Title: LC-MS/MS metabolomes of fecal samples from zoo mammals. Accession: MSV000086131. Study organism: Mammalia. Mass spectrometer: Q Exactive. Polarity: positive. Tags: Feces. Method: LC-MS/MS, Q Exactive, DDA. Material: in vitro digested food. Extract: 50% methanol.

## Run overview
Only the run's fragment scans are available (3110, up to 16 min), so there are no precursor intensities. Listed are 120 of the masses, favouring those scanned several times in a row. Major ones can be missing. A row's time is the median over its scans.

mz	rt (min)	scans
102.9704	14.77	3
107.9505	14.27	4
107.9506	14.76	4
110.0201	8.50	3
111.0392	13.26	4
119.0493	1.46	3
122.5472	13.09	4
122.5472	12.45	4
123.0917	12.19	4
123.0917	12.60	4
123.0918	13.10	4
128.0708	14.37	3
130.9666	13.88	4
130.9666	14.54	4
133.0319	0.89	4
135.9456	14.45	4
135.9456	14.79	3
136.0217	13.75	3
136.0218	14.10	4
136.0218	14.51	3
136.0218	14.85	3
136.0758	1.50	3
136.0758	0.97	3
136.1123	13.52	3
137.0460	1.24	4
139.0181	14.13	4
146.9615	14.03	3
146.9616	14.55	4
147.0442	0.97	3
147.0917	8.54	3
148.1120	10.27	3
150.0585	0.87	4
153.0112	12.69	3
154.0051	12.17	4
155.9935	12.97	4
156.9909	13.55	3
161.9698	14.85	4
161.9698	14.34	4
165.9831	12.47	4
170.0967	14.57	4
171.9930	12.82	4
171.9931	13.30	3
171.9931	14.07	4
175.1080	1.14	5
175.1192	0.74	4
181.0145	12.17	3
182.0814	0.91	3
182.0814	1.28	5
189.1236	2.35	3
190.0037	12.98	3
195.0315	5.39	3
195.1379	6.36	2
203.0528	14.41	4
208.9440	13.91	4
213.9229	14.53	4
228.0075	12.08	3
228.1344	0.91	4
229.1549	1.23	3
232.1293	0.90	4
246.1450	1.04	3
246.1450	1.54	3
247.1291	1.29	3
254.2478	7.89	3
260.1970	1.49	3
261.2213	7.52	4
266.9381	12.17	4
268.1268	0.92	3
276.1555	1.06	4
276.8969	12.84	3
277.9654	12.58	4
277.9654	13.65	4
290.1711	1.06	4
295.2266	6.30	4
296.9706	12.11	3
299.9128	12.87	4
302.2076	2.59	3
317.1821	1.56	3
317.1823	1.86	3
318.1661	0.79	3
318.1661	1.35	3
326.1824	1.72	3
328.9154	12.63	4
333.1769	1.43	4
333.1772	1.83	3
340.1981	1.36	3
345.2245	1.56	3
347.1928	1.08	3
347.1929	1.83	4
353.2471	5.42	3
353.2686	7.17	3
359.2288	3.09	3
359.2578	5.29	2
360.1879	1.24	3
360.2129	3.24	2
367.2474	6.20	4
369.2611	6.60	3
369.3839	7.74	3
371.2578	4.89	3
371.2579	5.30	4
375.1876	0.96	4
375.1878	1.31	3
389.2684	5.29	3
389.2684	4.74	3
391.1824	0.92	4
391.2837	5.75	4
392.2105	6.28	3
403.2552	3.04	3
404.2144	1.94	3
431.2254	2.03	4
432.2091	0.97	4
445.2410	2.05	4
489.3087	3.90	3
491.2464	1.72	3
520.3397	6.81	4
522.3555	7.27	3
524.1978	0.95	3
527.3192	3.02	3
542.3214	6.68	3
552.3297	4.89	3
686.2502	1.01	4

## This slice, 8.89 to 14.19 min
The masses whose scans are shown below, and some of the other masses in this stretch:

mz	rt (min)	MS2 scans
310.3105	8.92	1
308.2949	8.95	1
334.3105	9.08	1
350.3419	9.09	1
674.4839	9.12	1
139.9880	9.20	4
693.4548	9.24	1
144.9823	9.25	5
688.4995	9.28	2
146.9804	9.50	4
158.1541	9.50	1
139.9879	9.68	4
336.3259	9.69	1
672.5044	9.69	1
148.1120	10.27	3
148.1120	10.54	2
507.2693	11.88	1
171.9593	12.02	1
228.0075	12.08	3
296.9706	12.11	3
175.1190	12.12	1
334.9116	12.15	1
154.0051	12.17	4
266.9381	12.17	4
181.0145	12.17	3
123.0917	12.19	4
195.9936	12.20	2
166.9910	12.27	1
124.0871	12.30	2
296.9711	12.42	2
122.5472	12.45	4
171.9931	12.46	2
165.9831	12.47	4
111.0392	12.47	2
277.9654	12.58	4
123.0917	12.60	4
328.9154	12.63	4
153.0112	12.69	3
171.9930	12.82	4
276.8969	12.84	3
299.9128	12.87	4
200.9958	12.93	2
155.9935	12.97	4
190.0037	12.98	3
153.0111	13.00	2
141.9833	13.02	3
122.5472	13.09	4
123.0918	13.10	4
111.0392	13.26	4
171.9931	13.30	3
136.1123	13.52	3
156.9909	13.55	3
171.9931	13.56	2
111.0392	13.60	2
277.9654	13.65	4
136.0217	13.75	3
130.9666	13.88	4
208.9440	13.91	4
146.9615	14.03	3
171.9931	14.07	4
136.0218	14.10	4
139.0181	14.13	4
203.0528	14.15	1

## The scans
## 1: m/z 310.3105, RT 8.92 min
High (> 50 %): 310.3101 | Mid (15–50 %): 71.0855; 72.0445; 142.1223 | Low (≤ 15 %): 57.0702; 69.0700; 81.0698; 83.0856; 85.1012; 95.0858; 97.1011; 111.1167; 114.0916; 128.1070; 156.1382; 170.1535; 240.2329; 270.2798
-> Ion C20H40NO+, likely [M+H]+ of C20H39NO; structure open.
Annotated peaks:
- 57.0702 C4H9+
- 69.0700 C5H9+
- 71.0855 C5H11+
- 72.0445 C3H6NO+
- 81.0698 C6H9+
- 83.0856 C6H11+
- 85.1012 C6H13+
- 95.0858 C7H11+
- 97.1011 C7H13+
- 111.1167 C8H15+
- 114.0916 C6H12NO+
- 128.1070 C7H14NO+
- 142.1223 C8H16NO+
- 156.1382 C9H18NO+
- 170.1535 C10H20NO+
- 240.2329 C15H30NO+ (C5H10 lost)
- 270.2798 C17H36NO+ (C3H4 lost)
- 310.3101 C20H40NO+ (precursor)

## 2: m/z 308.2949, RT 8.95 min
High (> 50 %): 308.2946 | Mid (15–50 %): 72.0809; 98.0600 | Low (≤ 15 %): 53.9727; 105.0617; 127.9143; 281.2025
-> A weak lead: FA 16:1 amide of pyrrolidine, C20H37NO, [M+H]+.
Annotated peaks:
- 72.0809 C4H10N+
- 98.0600 C5H8NO+
- 308.2946 C20H38NO+ (precursor)

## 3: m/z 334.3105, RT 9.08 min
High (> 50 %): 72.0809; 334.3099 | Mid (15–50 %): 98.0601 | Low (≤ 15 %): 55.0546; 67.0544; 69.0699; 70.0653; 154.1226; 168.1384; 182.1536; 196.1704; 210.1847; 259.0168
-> Ion formula C22H40NO+; adduct and structure open.
Annotated peaks:
- 70.0653 C4H8N+
- 72.0809 C4H10N+
- 98.0601 C5H8NO+
- 154.1226 C9H16NO+
- 168.1384 C10H18NO+
- 182.1536 C11H20NO+
- 196.1704 C12H22NO+
- 334.3099 C22H40NO+ (precursor)

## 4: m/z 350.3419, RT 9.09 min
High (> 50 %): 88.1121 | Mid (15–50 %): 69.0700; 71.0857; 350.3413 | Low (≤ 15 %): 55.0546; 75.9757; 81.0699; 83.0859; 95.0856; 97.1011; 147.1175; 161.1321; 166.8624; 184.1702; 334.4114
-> Level 3: C23H43NO | [M+H]+ | *NCCCCC with * = one 18:2 acyl chain or isomer.
Annotated peaks:
- 55.0546 C4H7+
- 69.0700 C5H9+
- 71.0857 C5H11+
- 81.0699 C6H9+
- 83.0859 C6H11+
- 88.1121 C5H14N+
- 95.0856 C7H11+
- 97.1011 C7H13+
- 147.1175 C11H15+
- 161.1321 C12H17+
- 184.1702 C11H22NO+
- 350.3413 C23H44NO+ (precursor)

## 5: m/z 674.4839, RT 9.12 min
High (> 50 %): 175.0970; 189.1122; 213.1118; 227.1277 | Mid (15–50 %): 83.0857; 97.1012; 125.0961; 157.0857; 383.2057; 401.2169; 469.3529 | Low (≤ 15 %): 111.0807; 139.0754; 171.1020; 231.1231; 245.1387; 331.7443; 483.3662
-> Best ion formula, uncertain: C36H68NO10+.
Annotated peaks:
- 83.0857 C6H11+
- 97.1012 C7H13+
- 111.0807 C7H11O+
- 125.0961 C8H13O+
- 139.0754 C8H11O2+
- 157.0857 C8H13O3+
- 171.1020 C9H15O3+
- 175.0970 C8H15O4+
- 189.1122 C9H17O4+
- 213.1118 C11H17O4+
- 227.1277 C12H19O4+
- 231.1231 C11H19O5+
- 245.1387 C12H21O5+
- 401.2169 C20H33O8+
- 469.3529 C27H49O6+

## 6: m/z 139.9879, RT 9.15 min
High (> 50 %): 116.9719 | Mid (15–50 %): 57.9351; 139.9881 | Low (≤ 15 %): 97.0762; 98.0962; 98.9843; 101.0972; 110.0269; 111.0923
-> Probably not a sample metabolite as such: nickel adduct ion, NiC4H6N2+.

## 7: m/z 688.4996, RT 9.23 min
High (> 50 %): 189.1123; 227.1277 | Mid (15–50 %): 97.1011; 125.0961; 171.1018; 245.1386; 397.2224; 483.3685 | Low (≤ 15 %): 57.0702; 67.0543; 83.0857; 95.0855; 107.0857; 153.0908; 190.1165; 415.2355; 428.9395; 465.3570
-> Best ion formula, uncertain: C37H70NO10+.
Annotated peaks:
- 57.0702 C4H9+
- 83.0857 C6H11+
- 95.0855 C7H11+
- 97.1011 C7H13+
- 107.0857 C8H11+
- 125.0961 C8H13O+
- 153.0908 C9H13O2+
- 171.1018 C9H15O3+
- 189.1123 C9H17O4+
- 227.1277 C12H19O4+
- 245.1386 C12H21O5+
- 465.3570 C28H49O5+
- 483.3685 C28H51O6+

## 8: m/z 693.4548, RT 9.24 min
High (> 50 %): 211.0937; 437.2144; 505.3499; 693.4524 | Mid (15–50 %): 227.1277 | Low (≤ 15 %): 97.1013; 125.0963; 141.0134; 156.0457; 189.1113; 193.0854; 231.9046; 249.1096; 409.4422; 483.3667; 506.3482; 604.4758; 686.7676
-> Best ion formula, uncertain: C37H66NaO10+.
Annotated peaks:
- 97.1013 C7H13+
- 125.0963 C8H13O+
- 189.1113 C9H17O4+
- 193.0854 C11H13O3+
- 211.0937 C9H16NaO4+
- 227.1277 C12H19O4+
- 249.1096 C12H18NaO4+
- 437.2144 C21H34NaO8+
- 505.3499 C28H50NaO6+
- 693.4524 C37H66NaO10+ (precursor)

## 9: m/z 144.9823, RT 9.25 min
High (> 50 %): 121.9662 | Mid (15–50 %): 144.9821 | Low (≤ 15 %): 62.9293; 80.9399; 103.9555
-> Likely inorganic or metal-containing ion.

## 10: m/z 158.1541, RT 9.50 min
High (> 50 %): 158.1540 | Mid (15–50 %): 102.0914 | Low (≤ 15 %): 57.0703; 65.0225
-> Ion C9H20NO+, likely [M+H]+ of C9H19NO; structure open.
Structure candidates for C9H19NO [M+H]+, most likely first:
- N-tert-butyl-2,2-dimethylpropanamide, CC(C)(C)NC(=O)C(C)(C)C: 0.11
- 3-(tert-butylamino)pentan-2-one, CCC(NC(C)(C)C)C(C)=O: 0.05
- 1-(tert-butylamino)pentan-2-one, CCCC(=O)CNC(C)(C)C: 0.04
- other: 0.80
Annotated peaks:
- 57.0703 C4H9+
- 102.0914 C5H12NO+ (C4H8 lost)
- 158.1540 C9H20NO+ (precursor)

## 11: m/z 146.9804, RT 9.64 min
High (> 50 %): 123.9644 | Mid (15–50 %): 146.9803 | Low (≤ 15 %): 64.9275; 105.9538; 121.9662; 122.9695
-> Probably not a sample metabolite as such: magnesium adduct ion, MgC2H4N2O2Cl+.

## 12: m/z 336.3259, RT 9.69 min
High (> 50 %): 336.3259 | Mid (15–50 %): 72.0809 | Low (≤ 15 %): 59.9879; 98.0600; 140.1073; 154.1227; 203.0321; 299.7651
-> Ion C22H42NO+, likely [M+H]+ of C22H41NO; structure open.
Annotated peaks:
- 72.0809 C4H10N+
- 98.0600 C5H8NO+
- 140.1073 C8H14NO+
- 154.1227 C9H16NO+
- 336.3259 C22H42NO+ (precursor)

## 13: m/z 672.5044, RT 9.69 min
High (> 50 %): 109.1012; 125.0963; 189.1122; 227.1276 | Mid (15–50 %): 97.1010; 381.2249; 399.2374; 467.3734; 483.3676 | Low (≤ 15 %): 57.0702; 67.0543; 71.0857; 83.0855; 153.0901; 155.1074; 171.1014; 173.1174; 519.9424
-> Best ion formula, uncertain: C37H70NO9+.
Annotated peaks:
- 57.0702 C4H9+
- 67.0543 C5H7+
- 71.0857 C5H11+
- 83.0855 C6H11+
- 97.1010 C7H13+
- 109.1012 C8H13+
- 125.0963 C8H13O+
- 153.0901 C9H13O2+
- 155.1074 C9H15O2+
- 171.1014 C9H15O3+
- 173.1174 C9H17O3+
- 189.1122 C9H17O4+
- 227.1276 C12H19O4+
- 399.2374 C21H35O7+
- 467.3734 C28H51O5+
- 483.3676 C28H51O6+

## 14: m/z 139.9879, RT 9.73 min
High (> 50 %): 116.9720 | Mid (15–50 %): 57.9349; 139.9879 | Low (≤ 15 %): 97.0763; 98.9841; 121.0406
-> Likely inorganic or metal-containing ion.

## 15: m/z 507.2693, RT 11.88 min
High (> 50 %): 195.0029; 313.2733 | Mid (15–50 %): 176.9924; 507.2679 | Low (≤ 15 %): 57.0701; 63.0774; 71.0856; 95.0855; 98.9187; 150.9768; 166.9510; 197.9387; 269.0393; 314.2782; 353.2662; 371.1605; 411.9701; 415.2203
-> Probably LPG 16:0, C22H45O9P, as [M+Na]+.
Annotated peaks:
- 57.0701 C4H9+
- 71.0856 C5H11+
- 150.9768 CH5NaO5P+
- 176.9924 C3H7NaO5P+
- 195.0029 C3H9NaO6P+
- 313.2733 C19H37O3+
- 507.2679 C22H45NaO9P+ (precursor)

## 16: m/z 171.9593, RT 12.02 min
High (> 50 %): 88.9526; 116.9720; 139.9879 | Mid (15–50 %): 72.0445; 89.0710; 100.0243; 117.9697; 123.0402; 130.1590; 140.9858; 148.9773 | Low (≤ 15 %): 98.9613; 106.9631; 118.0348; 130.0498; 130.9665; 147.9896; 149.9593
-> Likely inorganic or metal-containing ion.

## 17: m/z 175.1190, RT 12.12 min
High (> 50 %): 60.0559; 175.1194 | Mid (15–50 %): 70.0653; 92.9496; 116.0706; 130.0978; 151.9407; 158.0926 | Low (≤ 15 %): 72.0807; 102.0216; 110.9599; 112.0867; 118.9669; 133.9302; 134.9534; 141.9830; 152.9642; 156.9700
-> [M+H]+ of C6H14N4O2; best candidate, uncertain: Arginine, NC(N)=NCCCC(N)C(=O)O.
Structure candidates for C6H14N4O2 [M+H]+, most likely first:
- Arginine, NC(N)=NCCCC(N)C(=O)O: 0.66
- other: 0.34
Annotated peaks:
- 70.0653 C4H8N+
- 72.0807 C4H10N+
- 112.0867 C5H10N3+ (CH5NO2 lost)
- 116.0706 C5H10NO2+ (CH5N3 lost)
- 130.0978 C5H12N3O+ (CH3NO lost)
- 158.0926 C6H12N3O2+ (NH3 lost)
- 175.1194 C6H15N4O2+ (precursor)

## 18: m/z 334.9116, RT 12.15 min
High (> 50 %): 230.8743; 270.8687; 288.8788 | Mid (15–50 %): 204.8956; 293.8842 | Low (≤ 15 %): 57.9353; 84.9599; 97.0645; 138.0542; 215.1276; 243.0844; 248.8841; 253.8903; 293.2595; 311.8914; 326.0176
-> Likely inorganic or metal-containing ion.

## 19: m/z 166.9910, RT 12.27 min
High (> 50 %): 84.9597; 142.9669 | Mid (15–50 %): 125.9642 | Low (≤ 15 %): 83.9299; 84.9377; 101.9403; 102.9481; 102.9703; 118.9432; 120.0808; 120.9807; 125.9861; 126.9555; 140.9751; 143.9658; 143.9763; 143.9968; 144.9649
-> Likely inorganic or metal-containing ion.

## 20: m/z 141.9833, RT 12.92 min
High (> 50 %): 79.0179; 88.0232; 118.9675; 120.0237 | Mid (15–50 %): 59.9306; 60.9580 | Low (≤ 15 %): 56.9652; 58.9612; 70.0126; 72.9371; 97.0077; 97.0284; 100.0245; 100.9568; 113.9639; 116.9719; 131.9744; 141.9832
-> Likely inorganic or metal-containing ion. A better scan would help confirm this.

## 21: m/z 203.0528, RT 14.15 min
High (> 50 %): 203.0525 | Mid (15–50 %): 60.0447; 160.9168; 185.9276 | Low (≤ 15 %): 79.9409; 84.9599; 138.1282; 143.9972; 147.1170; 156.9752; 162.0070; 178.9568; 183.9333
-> Likely inorganic or metal-containing ion. A better scan would help confirm this.

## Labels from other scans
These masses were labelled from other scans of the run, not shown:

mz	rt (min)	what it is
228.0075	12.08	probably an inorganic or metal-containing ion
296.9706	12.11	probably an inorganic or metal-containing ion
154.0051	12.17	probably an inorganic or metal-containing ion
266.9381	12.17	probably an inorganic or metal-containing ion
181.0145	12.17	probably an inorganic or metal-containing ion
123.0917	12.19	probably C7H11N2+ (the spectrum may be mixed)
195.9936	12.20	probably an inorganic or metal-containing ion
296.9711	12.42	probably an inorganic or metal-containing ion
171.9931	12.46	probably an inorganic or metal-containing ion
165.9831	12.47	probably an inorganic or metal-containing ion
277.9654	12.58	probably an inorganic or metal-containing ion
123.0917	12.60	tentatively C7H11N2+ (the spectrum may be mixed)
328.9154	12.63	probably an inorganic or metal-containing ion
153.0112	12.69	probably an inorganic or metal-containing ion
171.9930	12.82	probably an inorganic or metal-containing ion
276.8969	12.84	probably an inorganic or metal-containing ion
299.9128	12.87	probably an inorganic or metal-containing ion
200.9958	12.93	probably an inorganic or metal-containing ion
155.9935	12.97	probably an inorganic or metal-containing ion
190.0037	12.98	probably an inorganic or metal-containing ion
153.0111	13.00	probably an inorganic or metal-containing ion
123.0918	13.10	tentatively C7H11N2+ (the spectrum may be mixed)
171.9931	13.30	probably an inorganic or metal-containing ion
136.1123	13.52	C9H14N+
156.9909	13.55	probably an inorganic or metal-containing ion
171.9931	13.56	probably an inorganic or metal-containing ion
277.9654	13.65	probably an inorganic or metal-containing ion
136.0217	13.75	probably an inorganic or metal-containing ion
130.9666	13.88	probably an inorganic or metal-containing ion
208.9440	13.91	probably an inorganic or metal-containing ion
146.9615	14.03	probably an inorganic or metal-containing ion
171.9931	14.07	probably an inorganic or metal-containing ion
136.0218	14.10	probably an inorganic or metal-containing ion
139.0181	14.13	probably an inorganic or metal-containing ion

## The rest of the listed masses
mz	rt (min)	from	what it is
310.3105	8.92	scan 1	probably C20H39NO [M+H]+
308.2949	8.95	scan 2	tentatively FA 16:1 amide of pyrrolidine, C20H37NO [M+H]+
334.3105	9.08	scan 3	C22H40NO+
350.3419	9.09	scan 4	probably C23H43NO [M+H]+
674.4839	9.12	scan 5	tentatively C36H68NO10+
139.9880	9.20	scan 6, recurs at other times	probably a nickel adduct ion (perhaps background, or a peak's tail)
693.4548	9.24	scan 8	tentatively C37H66NaO10+
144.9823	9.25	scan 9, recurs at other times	probably an inorganic or metal-containing ion (perhaps background, or a peak's tail)
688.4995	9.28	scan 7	tentatively C37H70NO10+
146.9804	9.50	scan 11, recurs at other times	probably a magnesium adduct ion (perhaps background, or a peak's tail)
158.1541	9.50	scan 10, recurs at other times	probably C9H19NO [M+H]+ (perhaps background, or a peak's tail)
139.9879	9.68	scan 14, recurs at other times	probably an inorganic or metal-containing ion (perhaps background, or a peak's tail)
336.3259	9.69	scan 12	probably C22H41NO [M+H]+
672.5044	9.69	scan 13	tentatively C37H70NO9+
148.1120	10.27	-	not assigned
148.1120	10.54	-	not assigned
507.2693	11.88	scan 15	likely LPG 16:0, C22H45O9P [M+Na]+
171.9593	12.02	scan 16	probably an inorganic or metal-containing ion
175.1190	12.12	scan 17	tentatively Arginine, C6H14N4O2 [M+H]+
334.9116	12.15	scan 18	probably an inorganic or metal-containing ion
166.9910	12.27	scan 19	probably an inorganic or metal-containing ion
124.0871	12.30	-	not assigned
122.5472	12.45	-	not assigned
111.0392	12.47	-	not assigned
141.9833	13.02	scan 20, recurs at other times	probably an inorganic or metal-containing ion (perhaps background, or a peak's tail)
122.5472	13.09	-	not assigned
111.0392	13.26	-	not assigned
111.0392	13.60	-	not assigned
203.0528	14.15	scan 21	probably an inorganic or metal-containing ion